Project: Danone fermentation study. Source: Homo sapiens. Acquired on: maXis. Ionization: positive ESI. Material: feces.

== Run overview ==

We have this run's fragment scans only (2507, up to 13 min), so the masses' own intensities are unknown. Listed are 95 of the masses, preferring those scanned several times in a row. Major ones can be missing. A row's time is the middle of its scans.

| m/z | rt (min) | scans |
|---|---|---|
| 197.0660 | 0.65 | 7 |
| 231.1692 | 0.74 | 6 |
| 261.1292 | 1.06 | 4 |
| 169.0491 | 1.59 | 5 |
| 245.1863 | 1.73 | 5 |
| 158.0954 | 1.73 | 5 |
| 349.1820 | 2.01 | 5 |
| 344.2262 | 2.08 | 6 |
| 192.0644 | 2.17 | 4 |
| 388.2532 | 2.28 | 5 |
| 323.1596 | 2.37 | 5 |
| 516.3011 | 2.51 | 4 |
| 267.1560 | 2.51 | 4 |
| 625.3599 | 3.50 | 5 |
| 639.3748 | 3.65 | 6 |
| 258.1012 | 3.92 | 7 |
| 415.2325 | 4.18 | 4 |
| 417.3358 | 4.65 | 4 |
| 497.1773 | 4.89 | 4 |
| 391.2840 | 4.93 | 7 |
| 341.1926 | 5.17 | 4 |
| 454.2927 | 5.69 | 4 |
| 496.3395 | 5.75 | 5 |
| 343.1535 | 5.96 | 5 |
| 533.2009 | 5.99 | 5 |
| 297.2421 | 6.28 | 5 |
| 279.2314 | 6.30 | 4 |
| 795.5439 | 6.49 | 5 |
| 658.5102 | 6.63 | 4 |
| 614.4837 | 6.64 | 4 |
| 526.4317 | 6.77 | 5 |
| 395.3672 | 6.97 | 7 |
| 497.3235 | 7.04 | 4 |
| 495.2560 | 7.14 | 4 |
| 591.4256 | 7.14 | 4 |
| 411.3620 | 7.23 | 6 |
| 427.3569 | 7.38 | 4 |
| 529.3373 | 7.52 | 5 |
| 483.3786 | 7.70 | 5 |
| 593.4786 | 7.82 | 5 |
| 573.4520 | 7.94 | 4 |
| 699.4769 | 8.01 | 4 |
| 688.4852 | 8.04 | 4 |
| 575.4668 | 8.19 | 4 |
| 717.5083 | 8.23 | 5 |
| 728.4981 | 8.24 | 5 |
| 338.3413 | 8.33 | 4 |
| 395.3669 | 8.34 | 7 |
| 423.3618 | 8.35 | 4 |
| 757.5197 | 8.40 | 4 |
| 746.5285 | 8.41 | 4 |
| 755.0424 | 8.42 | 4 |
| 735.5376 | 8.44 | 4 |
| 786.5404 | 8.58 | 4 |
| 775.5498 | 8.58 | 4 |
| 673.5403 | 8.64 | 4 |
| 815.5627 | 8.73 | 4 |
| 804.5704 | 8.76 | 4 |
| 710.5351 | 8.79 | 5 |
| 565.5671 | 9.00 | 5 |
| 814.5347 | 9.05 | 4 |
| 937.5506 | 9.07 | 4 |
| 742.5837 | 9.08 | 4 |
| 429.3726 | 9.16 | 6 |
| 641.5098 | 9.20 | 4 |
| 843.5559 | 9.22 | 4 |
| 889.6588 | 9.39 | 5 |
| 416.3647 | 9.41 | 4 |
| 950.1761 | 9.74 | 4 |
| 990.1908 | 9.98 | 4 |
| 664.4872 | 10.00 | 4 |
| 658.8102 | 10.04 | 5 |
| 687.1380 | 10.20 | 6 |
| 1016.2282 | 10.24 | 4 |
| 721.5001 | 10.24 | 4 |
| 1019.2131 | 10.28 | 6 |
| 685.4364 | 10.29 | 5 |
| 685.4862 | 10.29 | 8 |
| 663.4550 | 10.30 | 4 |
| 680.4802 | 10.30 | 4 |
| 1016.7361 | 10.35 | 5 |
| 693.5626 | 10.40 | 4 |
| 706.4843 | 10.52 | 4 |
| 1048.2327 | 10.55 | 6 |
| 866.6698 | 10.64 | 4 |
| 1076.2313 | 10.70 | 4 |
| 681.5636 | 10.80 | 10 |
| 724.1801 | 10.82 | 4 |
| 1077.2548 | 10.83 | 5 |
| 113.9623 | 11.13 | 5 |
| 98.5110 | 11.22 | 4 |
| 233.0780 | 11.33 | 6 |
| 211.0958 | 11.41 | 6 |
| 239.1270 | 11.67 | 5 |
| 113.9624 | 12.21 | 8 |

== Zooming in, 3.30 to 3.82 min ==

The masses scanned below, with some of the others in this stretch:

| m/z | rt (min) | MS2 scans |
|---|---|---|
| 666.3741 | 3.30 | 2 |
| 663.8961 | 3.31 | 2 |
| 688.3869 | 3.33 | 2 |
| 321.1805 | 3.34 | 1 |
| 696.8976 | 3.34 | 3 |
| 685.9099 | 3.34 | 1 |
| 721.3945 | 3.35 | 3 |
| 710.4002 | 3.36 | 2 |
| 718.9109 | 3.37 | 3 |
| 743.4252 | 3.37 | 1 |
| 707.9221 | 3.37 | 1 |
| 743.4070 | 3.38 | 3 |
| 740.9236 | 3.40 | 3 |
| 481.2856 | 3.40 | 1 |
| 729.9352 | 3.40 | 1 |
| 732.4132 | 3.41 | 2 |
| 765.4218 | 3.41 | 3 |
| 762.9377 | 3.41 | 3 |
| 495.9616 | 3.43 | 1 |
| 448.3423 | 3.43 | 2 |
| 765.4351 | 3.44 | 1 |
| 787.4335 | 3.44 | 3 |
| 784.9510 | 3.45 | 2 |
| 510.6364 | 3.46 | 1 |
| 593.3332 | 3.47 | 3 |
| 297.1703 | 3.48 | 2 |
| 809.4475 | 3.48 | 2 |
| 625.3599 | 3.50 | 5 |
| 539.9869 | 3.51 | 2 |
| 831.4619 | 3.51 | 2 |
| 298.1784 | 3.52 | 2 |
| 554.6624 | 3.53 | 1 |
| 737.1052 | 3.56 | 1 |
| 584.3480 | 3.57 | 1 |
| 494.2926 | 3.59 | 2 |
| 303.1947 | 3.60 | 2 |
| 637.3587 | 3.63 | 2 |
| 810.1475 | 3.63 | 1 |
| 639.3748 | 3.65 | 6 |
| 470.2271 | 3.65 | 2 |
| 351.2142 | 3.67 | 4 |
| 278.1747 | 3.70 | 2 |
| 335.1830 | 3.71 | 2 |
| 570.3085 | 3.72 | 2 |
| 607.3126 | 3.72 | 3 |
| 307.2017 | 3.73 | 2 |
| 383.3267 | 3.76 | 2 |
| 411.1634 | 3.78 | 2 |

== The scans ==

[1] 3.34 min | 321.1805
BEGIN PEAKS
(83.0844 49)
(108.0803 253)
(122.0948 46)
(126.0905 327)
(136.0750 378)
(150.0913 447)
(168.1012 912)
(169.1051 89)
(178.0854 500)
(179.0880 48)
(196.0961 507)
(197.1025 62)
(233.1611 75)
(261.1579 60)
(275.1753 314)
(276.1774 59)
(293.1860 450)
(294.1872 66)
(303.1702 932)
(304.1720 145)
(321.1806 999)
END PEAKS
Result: Ion C17H25N2O4+, likely [M+H]+ of C17H24N2O4; structure open.
Annotated peaks:
  83.0844 C6H11+
  108.0803 C7H10N+
  126.0905 C7H12NO+
  136.0750 C8H10NO+
  150.0913 C9H12NO+
  168.1012 C9H14NO2+
  178.0854 C10H12NO2+
  196.0961 C10H14NO3+
  261.1579 C15H21N2O2+ (C2H4O2 lost)
  275.1753 C16H23N2O2+ (CH2O2 lost)
  293.1860 C16H25N2O3+ (CO lost)
  303.1702 C17H23N2O3+ (H2O lost)
  321.1806 C17H25N2O4+ precursor

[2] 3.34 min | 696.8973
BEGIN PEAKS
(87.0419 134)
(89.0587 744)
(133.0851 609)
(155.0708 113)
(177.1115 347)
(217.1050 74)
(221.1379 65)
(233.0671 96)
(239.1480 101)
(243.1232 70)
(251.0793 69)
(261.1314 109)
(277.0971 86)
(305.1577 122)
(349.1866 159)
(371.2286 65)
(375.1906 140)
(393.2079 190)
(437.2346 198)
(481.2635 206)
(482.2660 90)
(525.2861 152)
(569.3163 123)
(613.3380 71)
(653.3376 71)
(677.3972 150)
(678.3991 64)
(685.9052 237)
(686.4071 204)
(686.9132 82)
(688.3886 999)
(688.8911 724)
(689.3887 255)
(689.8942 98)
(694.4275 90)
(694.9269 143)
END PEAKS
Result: Fragments with one fitting formula: 89.0587 C4H9O2+. Commonly read as 89.0587 (polyethylene glycol unit), though other structures fit.

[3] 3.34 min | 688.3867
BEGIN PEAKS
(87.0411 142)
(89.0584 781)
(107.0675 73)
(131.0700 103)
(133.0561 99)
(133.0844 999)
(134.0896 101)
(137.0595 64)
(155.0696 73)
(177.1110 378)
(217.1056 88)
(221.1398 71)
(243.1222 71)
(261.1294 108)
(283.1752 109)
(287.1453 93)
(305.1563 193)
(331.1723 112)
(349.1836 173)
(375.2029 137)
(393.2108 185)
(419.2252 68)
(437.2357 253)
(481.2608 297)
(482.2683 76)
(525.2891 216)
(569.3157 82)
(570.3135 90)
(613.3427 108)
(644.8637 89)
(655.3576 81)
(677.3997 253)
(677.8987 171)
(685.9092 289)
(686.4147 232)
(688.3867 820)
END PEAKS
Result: Fragments with one fitting formula: 155.0696 C8H11O3+, 137.0595 C8H9O2+, 131.0700 C6H11O3+, 89.0584 C4H9O2+. Commonly read as 89.0584 (polyethylene glycol unit), though other structures fit.

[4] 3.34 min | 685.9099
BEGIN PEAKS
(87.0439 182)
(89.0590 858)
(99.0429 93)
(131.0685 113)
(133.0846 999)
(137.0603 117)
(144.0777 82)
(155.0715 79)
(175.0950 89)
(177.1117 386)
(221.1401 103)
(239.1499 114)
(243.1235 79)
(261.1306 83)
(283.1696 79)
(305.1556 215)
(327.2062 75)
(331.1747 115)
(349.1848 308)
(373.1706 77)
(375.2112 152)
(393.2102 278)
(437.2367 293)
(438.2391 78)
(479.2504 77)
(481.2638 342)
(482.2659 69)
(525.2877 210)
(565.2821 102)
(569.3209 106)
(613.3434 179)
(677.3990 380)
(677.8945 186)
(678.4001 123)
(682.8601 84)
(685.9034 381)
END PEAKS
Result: Fragments with one fitting formula: 89.0590 C4H9O2+, 87.0439 C4H7O2+. Commonly read as 89.0590 (polyethylene glycol unit), though other structures fit.

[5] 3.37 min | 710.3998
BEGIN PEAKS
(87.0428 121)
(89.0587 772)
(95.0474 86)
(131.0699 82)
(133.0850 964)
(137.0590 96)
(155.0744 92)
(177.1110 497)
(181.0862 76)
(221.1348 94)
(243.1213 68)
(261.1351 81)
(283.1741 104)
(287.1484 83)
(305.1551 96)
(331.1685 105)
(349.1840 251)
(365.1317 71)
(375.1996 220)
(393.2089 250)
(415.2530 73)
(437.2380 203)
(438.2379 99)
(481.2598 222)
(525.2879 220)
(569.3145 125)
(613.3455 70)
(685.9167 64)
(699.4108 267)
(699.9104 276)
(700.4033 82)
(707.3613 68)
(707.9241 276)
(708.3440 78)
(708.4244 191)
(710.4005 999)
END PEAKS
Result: Fragments with one fitting formula: 131.0699 C6H11O3+, 89.0587 C4H9O2+, 87.0428 C4H7O2+. Commonly read as 89.0587 (polyethylene glycol unit), though other structures fit. Ranked ion formulas (unconfirmed): C30H66NO13P2+, score 0.09.

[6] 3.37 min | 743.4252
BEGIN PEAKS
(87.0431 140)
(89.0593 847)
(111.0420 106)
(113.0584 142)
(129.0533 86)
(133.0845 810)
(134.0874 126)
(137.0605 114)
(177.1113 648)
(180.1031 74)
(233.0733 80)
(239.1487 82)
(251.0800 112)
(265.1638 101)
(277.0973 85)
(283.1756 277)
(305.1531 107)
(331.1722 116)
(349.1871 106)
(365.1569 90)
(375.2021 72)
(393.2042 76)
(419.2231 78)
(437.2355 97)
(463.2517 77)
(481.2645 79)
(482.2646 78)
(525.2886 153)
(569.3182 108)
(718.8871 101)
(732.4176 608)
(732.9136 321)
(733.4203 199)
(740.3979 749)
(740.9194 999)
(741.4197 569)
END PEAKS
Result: Fragments with one fitting formula: 89.0593 C4H9O2+, 87.0431 C4H7O2+. Commonly read as 89.0593 (polyethylene glycol unit), though other structures fit.

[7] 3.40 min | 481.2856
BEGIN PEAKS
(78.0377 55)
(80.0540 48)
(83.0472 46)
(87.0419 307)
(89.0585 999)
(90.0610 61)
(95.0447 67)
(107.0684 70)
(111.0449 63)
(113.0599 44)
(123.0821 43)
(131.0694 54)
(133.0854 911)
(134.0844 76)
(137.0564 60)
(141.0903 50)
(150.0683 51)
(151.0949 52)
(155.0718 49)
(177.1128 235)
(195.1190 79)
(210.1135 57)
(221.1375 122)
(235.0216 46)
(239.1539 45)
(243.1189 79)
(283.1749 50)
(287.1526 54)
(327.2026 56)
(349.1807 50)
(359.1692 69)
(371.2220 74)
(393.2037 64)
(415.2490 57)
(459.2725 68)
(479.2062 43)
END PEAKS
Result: Fragments with one fitting formula: 133.0854 C6H13O3+, 89.0585 C4H9O2+. Commonly read as 133.0854 (polyethylene glycol unit), 89.0585 (polyethylene glycol unit), though other structures fit.

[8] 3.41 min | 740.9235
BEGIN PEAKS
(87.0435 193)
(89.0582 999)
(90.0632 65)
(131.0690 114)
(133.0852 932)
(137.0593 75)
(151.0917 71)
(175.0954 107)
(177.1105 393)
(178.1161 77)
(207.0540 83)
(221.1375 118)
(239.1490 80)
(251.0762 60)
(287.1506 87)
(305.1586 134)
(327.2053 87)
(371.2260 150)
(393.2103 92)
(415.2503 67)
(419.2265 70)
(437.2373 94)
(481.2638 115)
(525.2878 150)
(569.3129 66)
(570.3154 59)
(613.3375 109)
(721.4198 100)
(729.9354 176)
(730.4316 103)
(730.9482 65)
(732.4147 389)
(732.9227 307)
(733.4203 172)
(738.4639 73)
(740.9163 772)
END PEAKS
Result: Fragments with one fitting formula: 133.0852 C6H13O3+, 87.0435 C4H7O2+. Commonly read as 133.0852 (polyethylene glycol unit), though other structures fit.

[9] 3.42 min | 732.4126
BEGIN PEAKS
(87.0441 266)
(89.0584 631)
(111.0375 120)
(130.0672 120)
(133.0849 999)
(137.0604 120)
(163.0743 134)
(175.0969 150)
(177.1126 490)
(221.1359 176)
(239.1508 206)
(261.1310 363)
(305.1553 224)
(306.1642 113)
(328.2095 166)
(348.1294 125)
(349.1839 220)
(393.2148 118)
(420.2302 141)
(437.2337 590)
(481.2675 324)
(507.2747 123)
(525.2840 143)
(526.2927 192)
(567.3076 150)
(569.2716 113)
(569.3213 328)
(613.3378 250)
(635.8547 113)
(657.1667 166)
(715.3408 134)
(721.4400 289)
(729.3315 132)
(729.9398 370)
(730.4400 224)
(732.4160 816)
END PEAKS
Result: Fragments with one fitting formula: 89.0584 C4H9O2+, 87.0441 C4H7O2+. Commonly read as 89.0584 (polyethylene glycol unit), though other structures fit.

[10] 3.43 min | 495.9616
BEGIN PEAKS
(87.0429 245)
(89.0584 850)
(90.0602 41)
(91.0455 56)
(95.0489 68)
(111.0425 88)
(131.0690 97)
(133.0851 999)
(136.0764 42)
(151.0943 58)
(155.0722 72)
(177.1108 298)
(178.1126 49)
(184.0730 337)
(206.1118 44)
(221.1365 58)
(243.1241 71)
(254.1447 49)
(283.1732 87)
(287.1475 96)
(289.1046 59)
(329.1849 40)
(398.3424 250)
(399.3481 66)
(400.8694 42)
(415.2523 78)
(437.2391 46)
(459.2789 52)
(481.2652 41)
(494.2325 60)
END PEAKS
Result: Fragments with one fitting formula: 95.0489 C6H7O+, 89.0584 C4H9O2+, 87.0429 C4H7O2+. Commonly read as 89.0584 (polyethylene glycol unit), though other structures fit.

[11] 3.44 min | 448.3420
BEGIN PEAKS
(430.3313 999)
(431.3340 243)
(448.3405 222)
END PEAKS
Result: The ion is C27H46NO4+.
Annotated peaks:
  430.3313 C27H44NO3+ (H2O lost)
  448.3405 C27H46NO4+ precursor

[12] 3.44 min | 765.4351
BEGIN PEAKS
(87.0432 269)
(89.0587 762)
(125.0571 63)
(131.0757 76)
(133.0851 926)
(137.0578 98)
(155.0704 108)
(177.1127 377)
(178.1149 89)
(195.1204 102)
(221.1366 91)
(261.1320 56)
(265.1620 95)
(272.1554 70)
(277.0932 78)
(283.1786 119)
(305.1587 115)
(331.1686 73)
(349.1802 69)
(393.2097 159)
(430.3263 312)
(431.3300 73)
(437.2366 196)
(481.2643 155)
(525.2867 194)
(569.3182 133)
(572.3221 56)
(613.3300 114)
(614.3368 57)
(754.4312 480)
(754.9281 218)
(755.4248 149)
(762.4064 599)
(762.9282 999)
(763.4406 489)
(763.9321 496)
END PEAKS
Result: Fragments with one fitting formula: 89.0587 C4H9O2+, 87.0432 C4H7O2+. Commonly read as 89.0587 (polyethylene glycol unit), though other structures fit.

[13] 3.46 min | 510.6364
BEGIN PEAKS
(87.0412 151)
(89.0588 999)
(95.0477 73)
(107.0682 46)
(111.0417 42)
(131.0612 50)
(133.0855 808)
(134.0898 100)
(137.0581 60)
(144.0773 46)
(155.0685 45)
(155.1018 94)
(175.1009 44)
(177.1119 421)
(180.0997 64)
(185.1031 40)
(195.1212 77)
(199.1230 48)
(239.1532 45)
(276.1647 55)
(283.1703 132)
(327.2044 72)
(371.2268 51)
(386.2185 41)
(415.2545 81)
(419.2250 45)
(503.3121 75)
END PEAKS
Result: Fragments with one fitting formula: 133.0855 C6H13O3+, 89.0588 C4H9O2+. Commonly read as 133.0855 (polyethylene glycol unit), 89.0588 (polyethylene glycol unit), though other structures fit.

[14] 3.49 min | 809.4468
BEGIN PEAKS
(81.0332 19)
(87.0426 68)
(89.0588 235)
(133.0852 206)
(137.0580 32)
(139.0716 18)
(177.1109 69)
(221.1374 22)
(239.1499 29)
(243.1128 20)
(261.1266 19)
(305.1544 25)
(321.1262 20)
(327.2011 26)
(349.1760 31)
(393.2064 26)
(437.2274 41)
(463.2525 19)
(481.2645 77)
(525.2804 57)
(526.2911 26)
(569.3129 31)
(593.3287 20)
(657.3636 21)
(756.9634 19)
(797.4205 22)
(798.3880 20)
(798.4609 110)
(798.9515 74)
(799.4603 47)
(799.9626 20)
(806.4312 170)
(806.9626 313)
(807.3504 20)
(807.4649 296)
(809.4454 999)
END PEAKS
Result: Fragments with one fitting formula: 89.0588 C4H9O2+, 81.0332 C5H5O+. Commonly read as 89.0588 (polyethylene glycol unit), though other structures fit.

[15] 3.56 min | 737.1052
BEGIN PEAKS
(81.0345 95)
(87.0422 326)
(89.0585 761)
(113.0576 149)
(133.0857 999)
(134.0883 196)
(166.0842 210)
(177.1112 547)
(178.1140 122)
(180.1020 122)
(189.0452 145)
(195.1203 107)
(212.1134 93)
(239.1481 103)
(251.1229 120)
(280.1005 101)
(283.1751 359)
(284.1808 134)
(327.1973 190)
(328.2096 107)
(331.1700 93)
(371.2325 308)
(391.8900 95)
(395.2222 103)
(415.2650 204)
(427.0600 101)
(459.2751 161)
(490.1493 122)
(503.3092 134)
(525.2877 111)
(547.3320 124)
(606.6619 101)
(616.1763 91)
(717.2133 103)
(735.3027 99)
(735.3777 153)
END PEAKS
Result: Fragments with one fitting formula: 133.0857 C6H13O3+, 89.0585 C4H9O2+. Commonly read as 133.0857 (polyethylene glycol unit), 89.0585 (polyethylene glycol unit), though other structures fit.

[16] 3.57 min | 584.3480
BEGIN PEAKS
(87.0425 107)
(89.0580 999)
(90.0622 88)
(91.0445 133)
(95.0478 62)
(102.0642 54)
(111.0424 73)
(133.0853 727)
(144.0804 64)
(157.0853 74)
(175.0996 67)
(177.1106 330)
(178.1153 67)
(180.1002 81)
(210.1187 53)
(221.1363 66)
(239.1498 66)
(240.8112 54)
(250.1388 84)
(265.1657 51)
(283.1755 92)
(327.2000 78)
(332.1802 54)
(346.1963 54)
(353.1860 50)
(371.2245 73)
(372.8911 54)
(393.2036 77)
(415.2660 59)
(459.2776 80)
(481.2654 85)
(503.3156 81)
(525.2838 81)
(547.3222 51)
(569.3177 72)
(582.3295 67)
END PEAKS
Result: Fragments with one fitting formula: 157.0853 C8H13O3+, 144.0804 C10H10N+, 133.0853 C6H13O3+. Commonly read as 133.0853 (polyethylene glycol unit), though other structures fit.

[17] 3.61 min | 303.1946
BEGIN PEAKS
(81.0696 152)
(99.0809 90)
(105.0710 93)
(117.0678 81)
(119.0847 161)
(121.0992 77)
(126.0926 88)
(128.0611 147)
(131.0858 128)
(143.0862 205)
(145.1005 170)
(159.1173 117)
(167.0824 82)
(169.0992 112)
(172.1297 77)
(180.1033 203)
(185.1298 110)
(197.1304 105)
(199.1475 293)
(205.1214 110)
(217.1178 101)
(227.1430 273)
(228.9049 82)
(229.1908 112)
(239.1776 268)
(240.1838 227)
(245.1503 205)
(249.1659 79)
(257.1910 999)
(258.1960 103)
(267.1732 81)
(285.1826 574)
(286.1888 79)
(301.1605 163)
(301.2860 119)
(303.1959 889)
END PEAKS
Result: Mass differences fit H2O to 285.1826, CH2O2 + H2O to 239.1776. Fragments with one fitting formula: 145.1005 C11H13+, 119.0847 C9H11+, 81.0696 C6H9+.

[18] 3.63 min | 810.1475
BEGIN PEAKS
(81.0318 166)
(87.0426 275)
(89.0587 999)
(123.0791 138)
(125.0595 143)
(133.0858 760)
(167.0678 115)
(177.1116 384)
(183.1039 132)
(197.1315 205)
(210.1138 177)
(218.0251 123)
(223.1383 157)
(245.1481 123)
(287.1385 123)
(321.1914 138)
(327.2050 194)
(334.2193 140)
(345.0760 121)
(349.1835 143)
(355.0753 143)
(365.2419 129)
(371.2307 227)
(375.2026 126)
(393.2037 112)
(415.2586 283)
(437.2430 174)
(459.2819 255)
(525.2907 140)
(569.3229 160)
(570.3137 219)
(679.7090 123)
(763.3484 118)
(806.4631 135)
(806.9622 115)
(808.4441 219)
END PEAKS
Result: Fragments with one fitting formula: 133.0858 C6H13O3+, 125.0595 C7H9O2+, 89.0587 C4H9O2+. Commonly read as 133.0858 (polyethylene glycol unit), 89.0587 (polyethylene glycol unit), though other structures fit.

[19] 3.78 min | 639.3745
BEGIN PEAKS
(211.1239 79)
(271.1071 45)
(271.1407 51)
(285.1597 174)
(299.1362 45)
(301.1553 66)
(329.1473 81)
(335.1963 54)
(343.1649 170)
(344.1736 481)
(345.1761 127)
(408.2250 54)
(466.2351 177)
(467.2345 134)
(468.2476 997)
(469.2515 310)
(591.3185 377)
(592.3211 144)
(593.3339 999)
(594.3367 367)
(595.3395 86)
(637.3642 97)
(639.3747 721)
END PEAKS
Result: Ion C35H51N4O7+, likely [M+H]+ of C35H50N4O7; structure open.

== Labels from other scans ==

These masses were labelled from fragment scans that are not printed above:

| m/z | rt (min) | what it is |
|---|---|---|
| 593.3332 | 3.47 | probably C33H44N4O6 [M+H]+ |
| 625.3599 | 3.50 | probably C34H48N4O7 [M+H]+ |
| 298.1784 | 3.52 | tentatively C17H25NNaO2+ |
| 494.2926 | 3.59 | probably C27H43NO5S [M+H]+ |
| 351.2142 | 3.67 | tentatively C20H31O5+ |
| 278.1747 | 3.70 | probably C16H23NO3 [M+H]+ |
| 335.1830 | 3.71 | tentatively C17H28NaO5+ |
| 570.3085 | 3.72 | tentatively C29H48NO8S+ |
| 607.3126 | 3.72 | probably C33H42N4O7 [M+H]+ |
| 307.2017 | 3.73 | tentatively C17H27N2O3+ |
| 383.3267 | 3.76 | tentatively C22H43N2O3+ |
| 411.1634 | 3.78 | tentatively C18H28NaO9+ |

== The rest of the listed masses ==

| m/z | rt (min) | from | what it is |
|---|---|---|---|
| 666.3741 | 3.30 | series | probably an ethoxylated polymer, one of a series with steps of C2H4O |
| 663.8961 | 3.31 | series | probably an ethoxylated polymer, one of a series with steps of C2H4O |
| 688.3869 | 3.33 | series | probably an ethoxylated polymer, one of a series with steps of C2H4O |
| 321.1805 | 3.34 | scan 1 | probably C17H24N2O4 [M+H]+ |
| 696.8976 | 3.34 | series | probably an ethoxylated polymer, one of a series with steps of C2H4O |
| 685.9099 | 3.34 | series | probably an ethoxylated polymer, one of a series with steps of C2H4O |
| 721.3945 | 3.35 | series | probably an ethoxylated polymer, one of a series with steps of C2H4O |
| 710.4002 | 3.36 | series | probably an ethoxylated polymer, one of a series with steps of C2H4O |
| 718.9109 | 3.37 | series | probably an ethoxylated polymer, one of a series with steps of C2H4O |
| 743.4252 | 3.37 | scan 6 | no label |
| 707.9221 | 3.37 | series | probably an ethoxylated polymer, one of a series with steps of C2H4O |
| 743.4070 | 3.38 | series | probably an ethoxylated polymer, one of a series with steps of C2H4O |
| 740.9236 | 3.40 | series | probably an ethoxylated polymer, one of a series with steps of C2H4O |
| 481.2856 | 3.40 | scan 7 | no label |
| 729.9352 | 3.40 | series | probably an ethoxylated polymer, one of a series with steps of C2H4O |
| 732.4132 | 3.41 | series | probably an ethoxylated polymer, one of a series with steps of C2H4O |
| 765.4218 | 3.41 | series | probably an ethoxylated polymer, one of a series with steps of C2H4O |
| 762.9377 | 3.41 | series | probably an ethoxylated polymer, one of a series with steps of C2H4O |
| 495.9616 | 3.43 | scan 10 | no label |
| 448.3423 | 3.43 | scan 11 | C27H46NO4+ |
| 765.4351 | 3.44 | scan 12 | no label |
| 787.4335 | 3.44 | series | probably an ethoxylated polymer, one of a series with steps of C2H4O |
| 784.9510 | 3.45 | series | probably an ethoxylated polymer, one of a series with steps of C2H4O |
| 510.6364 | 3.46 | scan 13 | no label |
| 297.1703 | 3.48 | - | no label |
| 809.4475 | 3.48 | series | probably an ethoxylated polymer, one of a series with steps of C2H4O |
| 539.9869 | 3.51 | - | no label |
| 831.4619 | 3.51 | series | probably an ethoxylated polymer, one of a series with steps of C2H4O |
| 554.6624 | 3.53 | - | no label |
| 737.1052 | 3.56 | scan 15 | no label |
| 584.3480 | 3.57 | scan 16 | no label |
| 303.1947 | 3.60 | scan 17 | no label |
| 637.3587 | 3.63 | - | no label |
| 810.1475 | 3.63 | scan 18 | no label |
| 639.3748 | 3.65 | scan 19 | probably C35H50N4O7 [M+H]+ |
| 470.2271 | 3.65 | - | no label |